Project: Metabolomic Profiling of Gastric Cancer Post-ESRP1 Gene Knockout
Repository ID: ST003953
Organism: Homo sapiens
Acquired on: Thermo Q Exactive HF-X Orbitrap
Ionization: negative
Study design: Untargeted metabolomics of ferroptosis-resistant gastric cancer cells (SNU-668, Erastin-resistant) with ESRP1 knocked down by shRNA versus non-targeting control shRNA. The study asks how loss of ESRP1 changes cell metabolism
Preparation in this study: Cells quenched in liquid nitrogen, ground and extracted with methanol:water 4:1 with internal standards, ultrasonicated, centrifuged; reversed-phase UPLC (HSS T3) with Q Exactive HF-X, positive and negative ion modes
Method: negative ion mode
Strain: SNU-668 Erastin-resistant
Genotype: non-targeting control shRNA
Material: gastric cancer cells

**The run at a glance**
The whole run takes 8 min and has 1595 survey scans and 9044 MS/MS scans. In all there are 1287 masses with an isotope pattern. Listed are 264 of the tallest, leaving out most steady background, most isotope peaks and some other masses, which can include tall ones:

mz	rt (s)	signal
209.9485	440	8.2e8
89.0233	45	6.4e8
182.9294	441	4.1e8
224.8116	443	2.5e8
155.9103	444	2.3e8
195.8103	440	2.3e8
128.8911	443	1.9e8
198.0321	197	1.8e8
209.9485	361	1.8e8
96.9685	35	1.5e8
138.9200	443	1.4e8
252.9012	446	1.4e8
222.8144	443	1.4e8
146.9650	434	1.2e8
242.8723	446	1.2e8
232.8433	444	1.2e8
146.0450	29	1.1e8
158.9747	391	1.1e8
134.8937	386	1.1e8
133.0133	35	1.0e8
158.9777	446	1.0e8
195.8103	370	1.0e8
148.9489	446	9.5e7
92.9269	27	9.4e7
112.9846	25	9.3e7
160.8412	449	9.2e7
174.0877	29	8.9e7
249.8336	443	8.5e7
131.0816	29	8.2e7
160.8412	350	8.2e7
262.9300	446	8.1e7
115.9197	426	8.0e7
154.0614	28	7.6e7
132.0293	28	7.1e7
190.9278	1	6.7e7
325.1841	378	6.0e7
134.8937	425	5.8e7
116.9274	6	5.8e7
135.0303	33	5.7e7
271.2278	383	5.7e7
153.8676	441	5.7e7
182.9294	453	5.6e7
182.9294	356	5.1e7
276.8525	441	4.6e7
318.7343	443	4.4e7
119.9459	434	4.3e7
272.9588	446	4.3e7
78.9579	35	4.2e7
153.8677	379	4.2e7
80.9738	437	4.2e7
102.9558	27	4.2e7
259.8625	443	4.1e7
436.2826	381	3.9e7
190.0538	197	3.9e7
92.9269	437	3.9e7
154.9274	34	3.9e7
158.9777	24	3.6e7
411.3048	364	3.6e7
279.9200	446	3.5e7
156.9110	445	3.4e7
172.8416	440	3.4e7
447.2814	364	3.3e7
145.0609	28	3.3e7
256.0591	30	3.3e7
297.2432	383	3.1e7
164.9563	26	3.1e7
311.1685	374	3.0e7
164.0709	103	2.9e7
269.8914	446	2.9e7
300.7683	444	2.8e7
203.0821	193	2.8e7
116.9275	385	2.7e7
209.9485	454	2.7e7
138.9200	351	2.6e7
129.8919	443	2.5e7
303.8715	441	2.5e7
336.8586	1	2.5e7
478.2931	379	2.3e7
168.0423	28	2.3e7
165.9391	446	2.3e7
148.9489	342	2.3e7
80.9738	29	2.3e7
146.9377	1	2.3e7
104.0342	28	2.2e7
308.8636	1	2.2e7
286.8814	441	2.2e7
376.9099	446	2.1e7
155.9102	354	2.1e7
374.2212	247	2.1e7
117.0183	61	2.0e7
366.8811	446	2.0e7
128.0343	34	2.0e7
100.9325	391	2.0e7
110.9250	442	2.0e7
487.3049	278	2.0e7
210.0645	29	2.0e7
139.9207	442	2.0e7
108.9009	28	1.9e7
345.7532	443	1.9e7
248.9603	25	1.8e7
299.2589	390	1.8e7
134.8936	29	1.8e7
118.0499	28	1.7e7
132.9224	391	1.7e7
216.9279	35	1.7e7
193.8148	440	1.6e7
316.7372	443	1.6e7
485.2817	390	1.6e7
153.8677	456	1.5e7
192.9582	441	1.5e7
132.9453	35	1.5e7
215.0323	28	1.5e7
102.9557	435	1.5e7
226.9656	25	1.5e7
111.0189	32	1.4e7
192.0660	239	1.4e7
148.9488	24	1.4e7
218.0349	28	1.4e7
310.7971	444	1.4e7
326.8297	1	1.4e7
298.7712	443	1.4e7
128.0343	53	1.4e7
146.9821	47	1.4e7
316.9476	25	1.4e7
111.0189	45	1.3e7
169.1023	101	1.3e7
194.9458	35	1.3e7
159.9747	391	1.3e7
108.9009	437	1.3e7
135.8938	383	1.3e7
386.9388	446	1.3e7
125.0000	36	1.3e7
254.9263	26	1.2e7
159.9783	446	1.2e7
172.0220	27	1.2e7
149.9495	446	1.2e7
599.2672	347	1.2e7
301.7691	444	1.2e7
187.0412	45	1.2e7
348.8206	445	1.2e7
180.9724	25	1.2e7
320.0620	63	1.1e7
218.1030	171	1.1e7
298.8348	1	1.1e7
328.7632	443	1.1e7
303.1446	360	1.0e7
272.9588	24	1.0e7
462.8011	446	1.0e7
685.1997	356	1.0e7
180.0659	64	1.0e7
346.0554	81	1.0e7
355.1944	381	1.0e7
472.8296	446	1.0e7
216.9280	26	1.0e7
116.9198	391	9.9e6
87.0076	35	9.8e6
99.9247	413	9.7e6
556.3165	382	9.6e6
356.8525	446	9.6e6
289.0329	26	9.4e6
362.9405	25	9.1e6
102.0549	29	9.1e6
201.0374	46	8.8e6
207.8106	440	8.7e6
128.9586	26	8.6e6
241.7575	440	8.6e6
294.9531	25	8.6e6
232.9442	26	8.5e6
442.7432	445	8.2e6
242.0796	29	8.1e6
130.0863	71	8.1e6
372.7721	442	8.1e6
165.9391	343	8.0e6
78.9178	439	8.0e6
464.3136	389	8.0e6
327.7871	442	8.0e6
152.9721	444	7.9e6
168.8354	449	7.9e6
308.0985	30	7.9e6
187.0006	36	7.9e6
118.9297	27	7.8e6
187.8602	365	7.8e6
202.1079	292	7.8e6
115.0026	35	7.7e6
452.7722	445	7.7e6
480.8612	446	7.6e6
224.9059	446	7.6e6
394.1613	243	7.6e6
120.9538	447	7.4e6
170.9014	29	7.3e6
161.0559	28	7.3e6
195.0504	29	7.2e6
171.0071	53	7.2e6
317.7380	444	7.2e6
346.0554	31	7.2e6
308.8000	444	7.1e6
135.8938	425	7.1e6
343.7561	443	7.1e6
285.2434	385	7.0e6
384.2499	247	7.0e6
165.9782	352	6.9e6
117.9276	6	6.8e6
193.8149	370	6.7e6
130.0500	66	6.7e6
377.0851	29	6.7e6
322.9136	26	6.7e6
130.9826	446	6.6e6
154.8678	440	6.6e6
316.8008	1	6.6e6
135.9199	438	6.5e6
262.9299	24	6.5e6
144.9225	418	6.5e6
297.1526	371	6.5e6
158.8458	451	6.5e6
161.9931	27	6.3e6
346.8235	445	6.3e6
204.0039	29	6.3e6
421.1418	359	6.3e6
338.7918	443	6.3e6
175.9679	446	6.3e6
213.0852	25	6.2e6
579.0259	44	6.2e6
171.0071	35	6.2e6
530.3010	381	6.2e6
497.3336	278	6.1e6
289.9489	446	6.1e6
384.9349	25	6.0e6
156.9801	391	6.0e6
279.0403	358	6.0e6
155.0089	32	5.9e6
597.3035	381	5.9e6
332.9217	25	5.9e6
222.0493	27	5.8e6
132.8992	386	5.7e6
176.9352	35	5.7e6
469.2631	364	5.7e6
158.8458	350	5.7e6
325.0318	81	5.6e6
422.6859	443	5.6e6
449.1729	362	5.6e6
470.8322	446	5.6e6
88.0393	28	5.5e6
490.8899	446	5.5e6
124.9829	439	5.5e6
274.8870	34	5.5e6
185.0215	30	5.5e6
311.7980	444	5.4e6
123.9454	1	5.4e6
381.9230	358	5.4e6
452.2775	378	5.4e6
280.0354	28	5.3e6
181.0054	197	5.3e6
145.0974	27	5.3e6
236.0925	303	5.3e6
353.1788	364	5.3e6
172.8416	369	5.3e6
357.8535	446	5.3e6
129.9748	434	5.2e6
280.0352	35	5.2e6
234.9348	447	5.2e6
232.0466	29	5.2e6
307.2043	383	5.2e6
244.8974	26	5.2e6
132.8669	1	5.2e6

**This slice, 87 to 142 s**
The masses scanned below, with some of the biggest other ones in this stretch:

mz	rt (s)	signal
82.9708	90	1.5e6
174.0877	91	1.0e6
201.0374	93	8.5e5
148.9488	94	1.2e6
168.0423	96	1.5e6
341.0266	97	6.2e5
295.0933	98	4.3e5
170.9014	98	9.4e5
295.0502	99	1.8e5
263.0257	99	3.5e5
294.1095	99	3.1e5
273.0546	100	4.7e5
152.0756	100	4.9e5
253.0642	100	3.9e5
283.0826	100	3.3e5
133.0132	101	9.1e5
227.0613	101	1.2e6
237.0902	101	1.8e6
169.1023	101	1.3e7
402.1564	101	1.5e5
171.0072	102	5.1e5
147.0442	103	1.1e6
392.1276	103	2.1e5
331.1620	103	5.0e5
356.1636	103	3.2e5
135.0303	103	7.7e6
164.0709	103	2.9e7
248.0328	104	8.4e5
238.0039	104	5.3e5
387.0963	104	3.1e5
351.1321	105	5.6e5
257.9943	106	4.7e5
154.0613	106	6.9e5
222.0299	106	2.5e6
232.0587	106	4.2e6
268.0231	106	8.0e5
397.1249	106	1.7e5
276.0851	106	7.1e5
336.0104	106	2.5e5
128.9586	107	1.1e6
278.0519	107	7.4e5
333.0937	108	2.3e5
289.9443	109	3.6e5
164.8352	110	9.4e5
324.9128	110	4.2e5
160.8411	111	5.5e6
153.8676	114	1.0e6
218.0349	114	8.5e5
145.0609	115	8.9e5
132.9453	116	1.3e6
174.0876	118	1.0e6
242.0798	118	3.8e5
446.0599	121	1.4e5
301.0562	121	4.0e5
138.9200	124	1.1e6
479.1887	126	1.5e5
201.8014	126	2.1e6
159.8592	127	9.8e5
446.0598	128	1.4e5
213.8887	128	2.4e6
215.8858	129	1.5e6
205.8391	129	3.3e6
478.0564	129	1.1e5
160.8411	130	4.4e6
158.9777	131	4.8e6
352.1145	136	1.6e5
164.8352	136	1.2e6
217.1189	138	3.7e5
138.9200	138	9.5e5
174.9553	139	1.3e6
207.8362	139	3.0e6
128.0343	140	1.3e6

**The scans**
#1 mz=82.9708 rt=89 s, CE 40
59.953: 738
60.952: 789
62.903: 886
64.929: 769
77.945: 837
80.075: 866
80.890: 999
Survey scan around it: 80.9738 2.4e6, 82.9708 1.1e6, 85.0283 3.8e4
Likely inorganic or metal-containing ion. Confidence 0.65.

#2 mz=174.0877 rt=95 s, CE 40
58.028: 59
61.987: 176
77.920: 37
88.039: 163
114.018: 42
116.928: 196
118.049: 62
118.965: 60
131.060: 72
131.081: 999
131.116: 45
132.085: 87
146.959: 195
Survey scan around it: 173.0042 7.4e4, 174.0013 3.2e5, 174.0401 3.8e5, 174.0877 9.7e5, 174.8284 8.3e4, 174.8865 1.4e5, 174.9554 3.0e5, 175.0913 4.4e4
Best ion formula, uncertain: C6H12N3O3-. Confidence 0.88. Likely class: Carboxylic acids and derivatives. A better scan would help confirm this.
Fragment ions: 131.081 C5H11N2O2- (HNCO lost) | 118.049 C4H8NO3- (C2H4N2 lost)

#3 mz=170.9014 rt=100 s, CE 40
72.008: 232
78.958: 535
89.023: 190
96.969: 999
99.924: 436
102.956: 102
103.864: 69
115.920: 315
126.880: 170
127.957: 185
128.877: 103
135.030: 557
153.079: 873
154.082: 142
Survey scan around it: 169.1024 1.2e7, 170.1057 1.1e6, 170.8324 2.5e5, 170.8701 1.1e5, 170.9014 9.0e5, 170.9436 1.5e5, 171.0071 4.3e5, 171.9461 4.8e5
Likely inorganic or metal-containing ion. Confidence 0.80. The spectrum may be mixed.

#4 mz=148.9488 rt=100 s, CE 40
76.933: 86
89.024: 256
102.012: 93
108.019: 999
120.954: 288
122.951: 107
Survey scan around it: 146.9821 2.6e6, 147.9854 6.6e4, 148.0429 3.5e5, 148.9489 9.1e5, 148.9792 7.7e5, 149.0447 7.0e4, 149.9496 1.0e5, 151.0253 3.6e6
Likely inorganic or metal-containing ion. Confidence 0.80.

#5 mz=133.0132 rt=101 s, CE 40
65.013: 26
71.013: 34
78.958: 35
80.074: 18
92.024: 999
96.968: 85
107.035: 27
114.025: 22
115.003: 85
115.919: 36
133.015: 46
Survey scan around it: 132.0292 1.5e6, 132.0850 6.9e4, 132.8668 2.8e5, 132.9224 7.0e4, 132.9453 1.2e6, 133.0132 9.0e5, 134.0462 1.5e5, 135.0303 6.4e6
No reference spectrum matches. No confident formula. The spectrum may be mixed.

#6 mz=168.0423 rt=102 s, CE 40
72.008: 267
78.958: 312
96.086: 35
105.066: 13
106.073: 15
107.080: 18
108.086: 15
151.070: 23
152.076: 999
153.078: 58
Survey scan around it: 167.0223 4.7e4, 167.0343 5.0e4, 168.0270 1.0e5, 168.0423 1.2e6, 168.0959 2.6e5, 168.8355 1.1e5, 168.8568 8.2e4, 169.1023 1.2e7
Best ion formula, uncertain: C4H11NO4P-. Another ion of the same compound would help confirm this. Some main peaks are unassigned, so the spectrum may be mixed.

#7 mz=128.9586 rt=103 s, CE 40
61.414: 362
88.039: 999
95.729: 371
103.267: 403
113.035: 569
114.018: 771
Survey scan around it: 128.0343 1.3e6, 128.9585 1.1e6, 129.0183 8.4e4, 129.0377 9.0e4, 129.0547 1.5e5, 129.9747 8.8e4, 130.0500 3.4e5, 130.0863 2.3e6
Best ion formula, uncertain: C3HN2S2-. A better scan would help confirm this. Some main peaks are unassigned, so the spectrum may be mixed.

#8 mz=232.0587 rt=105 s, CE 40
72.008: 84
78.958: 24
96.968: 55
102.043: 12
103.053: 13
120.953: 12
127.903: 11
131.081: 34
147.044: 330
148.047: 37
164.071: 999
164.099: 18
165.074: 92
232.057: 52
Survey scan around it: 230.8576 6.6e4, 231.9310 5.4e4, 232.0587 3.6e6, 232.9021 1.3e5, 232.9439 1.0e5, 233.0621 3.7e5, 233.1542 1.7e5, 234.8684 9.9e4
[M-H+HCOONa]- of C9H11NO2, probably Phenylalanine, NC(Cc1ccccc1)C(=O)O. Another ion of the same compound would help confirm this. Confidence 0.87.
Fragment ions: 232.057 C10H11NNaO4- (precursor) | 164.071 C9H10NO2- (CHNaO2 lost) | 147.044 C9H7O2- (*C(Cc1ccccc1)C(=O)O) | 72.008 C2H2NO2-

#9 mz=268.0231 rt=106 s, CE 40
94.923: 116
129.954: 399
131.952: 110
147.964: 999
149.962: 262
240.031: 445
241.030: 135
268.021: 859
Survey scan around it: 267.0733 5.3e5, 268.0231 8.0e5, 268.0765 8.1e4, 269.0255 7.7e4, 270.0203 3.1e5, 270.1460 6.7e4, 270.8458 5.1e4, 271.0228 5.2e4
Likely inorganic or metal-containing ion. Confidence 0.80.

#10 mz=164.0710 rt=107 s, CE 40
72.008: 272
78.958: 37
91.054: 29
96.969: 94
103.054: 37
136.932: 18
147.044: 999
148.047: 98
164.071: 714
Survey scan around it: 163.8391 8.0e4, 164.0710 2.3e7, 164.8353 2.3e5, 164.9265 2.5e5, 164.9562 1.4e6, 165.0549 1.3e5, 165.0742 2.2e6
Appears at about the same time as scan 8, and the two masses fit one molecule, C9H11NO2, as [M-H+HCOONa]- there and [M-H]- here. Putatively Phenylalanine (C9H11NO2, [M-H]-): NC(Cc1ccccc1)C(=O)O.
Fragment ions: 164.071 C9H10NO2- (precursor) | 147.044 C9H7O2- (NH3 lost) | 91.054 C7H7- (*Cc1ccccc1) | 72.008 C2H2NO2- (C7H8 lost)

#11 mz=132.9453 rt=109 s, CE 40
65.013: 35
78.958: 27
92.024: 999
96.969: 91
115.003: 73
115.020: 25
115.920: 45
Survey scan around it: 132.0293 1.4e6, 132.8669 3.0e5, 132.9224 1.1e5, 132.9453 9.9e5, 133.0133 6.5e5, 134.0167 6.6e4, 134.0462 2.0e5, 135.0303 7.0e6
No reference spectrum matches. No confident formula. The spectrum may be mixed.

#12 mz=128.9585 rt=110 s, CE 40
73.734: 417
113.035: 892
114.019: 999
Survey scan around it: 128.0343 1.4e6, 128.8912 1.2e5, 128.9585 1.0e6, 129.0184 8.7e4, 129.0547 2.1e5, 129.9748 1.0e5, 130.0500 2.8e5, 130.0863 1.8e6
Best ion formula, uncertain: C3HN2S2-. A better scan would help confirm this. Some main peaks are unassigned, so the spectrum may be mixed.

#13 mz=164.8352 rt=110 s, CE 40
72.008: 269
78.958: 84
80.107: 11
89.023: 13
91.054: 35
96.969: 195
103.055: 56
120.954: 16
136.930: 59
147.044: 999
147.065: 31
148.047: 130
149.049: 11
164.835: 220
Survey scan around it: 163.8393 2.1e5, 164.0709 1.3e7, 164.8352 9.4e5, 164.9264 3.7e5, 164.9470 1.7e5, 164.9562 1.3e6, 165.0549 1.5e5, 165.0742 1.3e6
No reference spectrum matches. No confident formula. The spectrum may be mixed.

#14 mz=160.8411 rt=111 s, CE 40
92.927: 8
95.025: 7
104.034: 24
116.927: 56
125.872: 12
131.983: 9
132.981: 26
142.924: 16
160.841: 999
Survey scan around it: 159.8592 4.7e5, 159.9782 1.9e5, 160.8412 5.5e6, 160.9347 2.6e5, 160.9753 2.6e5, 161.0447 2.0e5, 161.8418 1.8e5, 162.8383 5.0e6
Likely inorganic or metal-containing ion. Confidence 0.80.

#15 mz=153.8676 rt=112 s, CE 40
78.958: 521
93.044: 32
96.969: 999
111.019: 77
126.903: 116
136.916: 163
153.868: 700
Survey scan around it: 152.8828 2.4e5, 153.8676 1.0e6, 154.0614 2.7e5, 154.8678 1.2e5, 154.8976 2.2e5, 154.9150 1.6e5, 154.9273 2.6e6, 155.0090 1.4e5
Likely inorganic or metal-containing ion. Confidence 0.80.

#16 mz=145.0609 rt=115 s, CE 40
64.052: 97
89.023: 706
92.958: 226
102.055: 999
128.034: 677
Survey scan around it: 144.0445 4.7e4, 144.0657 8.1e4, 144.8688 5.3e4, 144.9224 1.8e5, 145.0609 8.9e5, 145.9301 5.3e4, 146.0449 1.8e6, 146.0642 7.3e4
Ion C5H9N2O3-, likely [M-H]- of C5H10N2O3; structure open. Confidence 0.86.
Fragment ions: 128.034 C5H6NO3- (NH3 lost) | 102.055 C4H8NO2- (HNCO lost) | 89.023 C3H5O3- (C2H4N2 lost)

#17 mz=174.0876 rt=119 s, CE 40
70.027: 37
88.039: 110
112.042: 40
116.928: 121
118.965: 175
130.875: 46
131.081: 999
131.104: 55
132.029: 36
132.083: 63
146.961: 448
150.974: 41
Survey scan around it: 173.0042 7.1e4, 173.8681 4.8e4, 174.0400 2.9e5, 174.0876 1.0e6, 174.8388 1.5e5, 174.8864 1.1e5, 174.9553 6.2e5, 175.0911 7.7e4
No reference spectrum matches. No confident formula. Losses from the precursor: HNCO to 131.081.

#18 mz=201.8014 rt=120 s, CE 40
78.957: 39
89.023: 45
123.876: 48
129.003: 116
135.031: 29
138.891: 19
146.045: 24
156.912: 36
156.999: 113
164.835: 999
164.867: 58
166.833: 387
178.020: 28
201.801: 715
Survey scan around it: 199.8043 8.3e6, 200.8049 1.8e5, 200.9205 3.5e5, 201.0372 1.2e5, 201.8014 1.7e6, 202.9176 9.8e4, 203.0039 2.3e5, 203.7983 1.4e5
Likely inorganic or metal-containing ion. A better scan would help confirm this. Confidence 0.78.

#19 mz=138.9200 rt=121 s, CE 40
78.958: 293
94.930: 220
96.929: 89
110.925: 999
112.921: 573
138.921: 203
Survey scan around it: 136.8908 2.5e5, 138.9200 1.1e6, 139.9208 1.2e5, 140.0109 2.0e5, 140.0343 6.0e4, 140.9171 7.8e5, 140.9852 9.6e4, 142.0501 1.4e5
Likely inorganic or metal-containing ion. Confidence 0.80.

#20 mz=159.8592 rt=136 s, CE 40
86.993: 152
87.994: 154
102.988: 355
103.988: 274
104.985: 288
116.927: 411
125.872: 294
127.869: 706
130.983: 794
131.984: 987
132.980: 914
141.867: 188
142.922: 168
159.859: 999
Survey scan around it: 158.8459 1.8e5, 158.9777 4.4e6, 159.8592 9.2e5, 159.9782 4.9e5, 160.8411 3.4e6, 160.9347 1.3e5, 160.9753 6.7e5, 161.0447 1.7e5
Likely inorganic or metal-containing ion. Confidence 0.80.

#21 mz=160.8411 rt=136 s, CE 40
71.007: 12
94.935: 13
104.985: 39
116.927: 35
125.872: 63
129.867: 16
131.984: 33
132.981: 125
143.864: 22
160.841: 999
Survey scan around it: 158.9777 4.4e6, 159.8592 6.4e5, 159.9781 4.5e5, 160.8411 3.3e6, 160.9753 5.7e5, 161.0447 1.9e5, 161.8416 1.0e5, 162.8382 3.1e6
Likely inorganic or metal-containing ion. Confidence 0.80.

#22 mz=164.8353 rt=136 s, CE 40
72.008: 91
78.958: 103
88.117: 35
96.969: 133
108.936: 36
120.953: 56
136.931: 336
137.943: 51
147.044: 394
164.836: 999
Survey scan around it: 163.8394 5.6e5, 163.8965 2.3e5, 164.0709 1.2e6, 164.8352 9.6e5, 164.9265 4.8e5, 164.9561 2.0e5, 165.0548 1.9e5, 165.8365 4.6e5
Likely inorganic or metal-containing ion. Confidence 0.80. The spectrum may be mixed.

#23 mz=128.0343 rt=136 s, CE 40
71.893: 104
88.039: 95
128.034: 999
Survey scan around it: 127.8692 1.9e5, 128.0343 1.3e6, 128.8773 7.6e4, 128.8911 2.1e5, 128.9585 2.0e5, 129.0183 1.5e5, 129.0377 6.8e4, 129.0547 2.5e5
Best ion formula, uncertain: C5H6NO3-.

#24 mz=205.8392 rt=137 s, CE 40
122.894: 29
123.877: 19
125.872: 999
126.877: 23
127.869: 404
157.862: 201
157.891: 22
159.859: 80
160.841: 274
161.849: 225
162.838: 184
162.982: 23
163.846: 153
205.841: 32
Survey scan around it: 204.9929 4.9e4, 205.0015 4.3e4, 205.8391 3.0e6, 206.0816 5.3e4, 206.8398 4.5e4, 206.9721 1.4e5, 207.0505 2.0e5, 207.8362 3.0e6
Likely inorganic or metal-containing ion. Confidence 0.80.

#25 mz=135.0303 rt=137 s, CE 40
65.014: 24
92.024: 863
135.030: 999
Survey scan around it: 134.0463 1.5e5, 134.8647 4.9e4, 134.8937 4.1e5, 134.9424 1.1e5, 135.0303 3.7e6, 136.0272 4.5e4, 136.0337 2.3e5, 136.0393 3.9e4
Composition C4H7O5-; not identified further. Possibly formed in the source.

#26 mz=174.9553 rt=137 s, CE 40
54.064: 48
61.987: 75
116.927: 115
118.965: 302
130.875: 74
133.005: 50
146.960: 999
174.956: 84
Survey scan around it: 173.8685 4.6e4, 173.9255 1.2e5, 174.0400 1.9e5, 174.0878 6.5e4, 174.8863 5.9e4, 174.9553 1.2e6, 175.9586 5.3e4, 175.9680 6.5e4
Probably not a sample metabolite as such: calcium adduct ion, CaC3H3O6-. Confidence 0.89.

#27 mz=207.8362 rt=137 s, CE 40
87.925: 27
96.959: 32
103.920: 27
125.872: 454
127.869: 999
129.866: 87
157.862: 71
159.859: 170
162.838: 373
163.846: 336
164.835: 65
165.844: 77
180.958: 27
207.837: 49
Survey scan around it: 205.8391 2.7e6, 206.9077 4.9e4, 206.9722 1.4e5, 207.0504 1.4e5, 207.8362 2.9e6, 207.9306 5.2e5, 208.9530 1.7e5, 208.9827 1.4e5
Likely inorganic or metal-containing ion. Confidence 0.80.

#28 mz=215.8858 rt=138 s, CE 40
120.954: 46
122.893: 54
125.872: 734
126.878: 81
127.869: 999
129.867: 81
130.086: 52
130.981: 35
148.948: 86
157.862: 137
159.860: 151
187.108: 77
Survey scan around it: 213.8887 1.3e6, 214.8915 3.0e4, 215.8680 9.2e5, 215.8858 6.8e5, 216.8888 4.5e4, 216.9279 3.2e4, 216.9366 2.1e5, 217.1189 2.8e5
Likely inorganic or metal-containing ion. Confidence 0.80. The spectrum may be mixed.

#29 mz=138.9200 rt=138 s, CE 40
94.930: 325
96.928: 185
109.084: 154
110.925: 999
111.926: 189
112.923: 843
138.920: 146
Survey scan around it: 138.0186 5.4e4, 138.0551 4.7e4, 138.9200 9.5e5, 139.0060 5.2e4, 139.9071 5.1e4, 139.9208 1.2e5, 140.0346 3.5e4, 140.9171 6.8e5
Likely inorganic or metal-containing ion. Confidence 0.80.

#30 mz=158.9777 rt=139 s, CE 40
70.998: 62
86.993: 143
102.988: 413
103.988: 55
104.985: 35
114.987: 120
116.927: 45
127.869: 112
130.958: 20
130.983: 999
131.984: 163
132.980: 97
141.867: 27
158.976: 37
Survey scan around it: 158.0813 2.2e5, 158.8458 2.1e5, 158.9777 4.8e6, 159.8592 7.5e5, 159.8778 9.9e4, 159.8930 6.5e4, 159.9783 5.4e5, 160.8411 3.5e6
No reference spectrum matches. No confident formula. Losses from the precursor: CO to 130.983, CO2 to 114.987.

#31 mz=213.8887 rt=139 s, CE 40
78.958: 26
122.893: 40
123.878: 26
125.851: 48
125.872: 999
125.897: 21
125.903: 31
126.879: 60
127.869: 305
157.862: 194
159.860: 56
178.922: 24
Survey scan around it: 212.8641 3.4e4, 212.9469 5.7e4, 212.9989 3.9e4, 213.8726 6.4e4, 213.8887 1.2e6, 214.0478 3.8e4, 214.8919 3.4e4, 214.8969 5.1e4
Likely inorganic or metal-containing ion. Confidence 0.80.

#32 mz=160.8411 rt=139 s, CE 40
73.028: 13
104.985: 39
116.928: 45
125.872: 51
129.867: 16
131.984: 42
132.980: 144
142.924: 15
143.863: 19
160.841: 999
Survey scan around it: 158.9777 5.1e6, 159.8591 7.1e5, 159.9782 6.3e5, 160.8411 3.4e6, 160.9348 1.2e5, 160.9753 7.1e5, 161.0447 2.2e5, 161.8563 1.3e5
Likely inorganic or metal-containing ion. Confidence 0.80.

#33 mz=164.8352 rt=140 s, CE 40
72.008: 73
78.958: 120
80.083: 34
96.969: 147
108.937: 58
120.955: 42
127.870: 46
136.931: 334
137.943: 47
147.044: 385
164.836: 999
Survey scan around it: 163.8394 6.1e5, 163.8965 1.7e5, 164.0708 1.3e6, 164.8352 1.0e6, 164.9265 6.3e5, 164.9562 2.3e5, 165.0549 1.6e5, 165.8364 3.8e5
Likely inorganic or metal-containing ion. Confidence 0.80. The spectrum may be mixed.

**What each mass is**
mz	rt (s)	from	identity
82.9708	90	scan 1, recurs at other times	probably an inorganic or metal-containing ion (perhaps background, or a peak's tail)
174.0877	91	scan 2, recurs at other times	tentatively C6H12N3O3- (perhaps background, or a peak's tail)
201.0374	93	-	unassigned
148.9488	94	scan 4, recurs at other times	probably an inorganic or metal-containing ion (perhaps background, or a peak's tail)
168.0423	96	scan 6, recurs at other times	tentatively C4H11NO4P- (the spectrum may be mixed) (perhaps background, or a peak's tail)
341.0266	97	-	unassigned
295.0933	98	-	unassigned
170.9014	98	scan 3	probably an inorganic or metal-containing ion
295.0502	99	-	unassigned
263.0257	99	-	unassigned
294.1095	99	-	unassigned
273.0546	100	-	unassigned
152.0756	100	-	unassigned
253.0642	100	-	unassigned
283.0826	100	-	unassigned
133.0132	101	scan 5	unassigned
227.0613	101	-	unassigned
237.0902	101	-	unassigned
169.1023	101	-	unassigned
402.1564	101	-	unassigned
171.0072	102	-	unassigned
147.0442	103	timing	probably an in-source fragment of the molecule that gives 164.0709 (putatively Phenylalanine)
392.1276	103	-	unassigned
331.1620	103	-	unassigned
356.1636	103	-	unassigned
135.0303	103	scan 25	probably C4H7O5-
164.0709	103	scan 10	putatively Phenylalanine, C9H11NO2 [M-H]-
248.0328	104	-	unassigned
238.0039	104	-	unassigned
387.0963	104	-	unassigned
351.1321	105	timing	probably [2M+Na-2H]- of the molecule that gives 164.0709 (putatively Phenylalanine)
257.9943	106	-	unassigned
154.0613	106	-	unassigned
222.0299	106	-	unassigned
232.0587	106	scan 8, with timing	probably [M-H+HCOONa]- of the molecule that gives 164.0709 (putatively Phenylalanine)
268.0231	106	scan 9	probably an inorganic or metal-containing ion
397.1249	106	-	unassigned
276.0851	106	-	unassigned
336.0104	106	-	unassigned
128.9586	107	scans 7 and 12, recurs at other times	tentatively C3HN2S2- (the spectrum may be mixed) (perhaps background, or a peak's tail)
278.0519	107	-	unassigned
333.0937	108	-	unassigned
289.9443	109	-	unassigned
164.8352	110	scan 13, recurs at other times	unassigned (perhaps background, or a peak's tail)
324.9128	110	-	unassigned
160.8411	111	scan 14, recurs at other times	probably an inorganic or metal-containing ion (perhaps background, or a peak's tail)
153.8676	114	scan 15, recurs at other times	probably an inorganic or metal-containing ion (perhaps background, or a peak's tail)
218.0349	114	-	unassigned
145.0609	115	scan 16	probably C5H10N2O3 [M-H]-
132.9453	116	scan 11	unassigned
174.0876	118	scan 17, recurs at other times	unassigned (perhaps background, or a peak's tail)
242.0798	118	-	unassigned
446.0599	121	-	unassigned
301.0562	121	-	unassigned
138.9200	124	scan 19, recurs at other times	probably an inorganic or metal-containing ion (perhaps background, or a peak's tail)
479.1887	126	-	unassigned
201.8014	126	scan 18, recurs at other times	probably an inorganic or metal-containing ion (perhaps background, or a peak's tail)
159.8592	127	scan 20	probably an inorganic or metal-containing ion
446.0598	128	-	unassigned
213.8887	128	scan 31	probably an inorganic or metal-containing ion
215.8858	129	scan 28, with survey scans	probably an isotope peak of 213.8887
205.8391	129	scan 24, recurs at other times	probably an inorganic or metal-containing ion (perhaps background, or a peak's tail)
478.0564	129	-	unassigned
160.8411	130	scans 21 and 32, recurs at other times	probably an inorganic or metal-containing ion (perhaps background, or a peak's tail)
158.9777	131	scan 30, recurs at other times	unassigned (perhaps background, or a peak's tail)
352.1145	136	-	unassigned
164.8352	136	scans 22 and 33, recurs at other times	probably an inorganic or metal-containing ion (perhaps background, or a peak's tail)
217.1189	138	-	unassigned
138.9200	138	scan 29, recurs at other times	probably an inorganic or metal-containing ion (perhaps background, or a peak's tail)
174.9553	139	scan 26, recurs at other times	probably a calcium adduct ion (perhaps background, or a peak's tail)
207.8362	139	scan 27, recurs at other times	probably an inorganic or metal-containing ion (perhaps background, or a peak's tail)
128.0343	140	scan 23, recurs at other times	tentatively C5H6NO3- (perhaps background, or a peak's tail)

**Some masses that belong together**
- At 103 s, 4 masses probably come from one molecule, putatively Phenylalanine (C9H11NO2): 164.0709 [M-H]-, 232.0587 [M-H+HCOONa]-, 351.1321 [2M+Na-2H]- and 147.0442 fragment.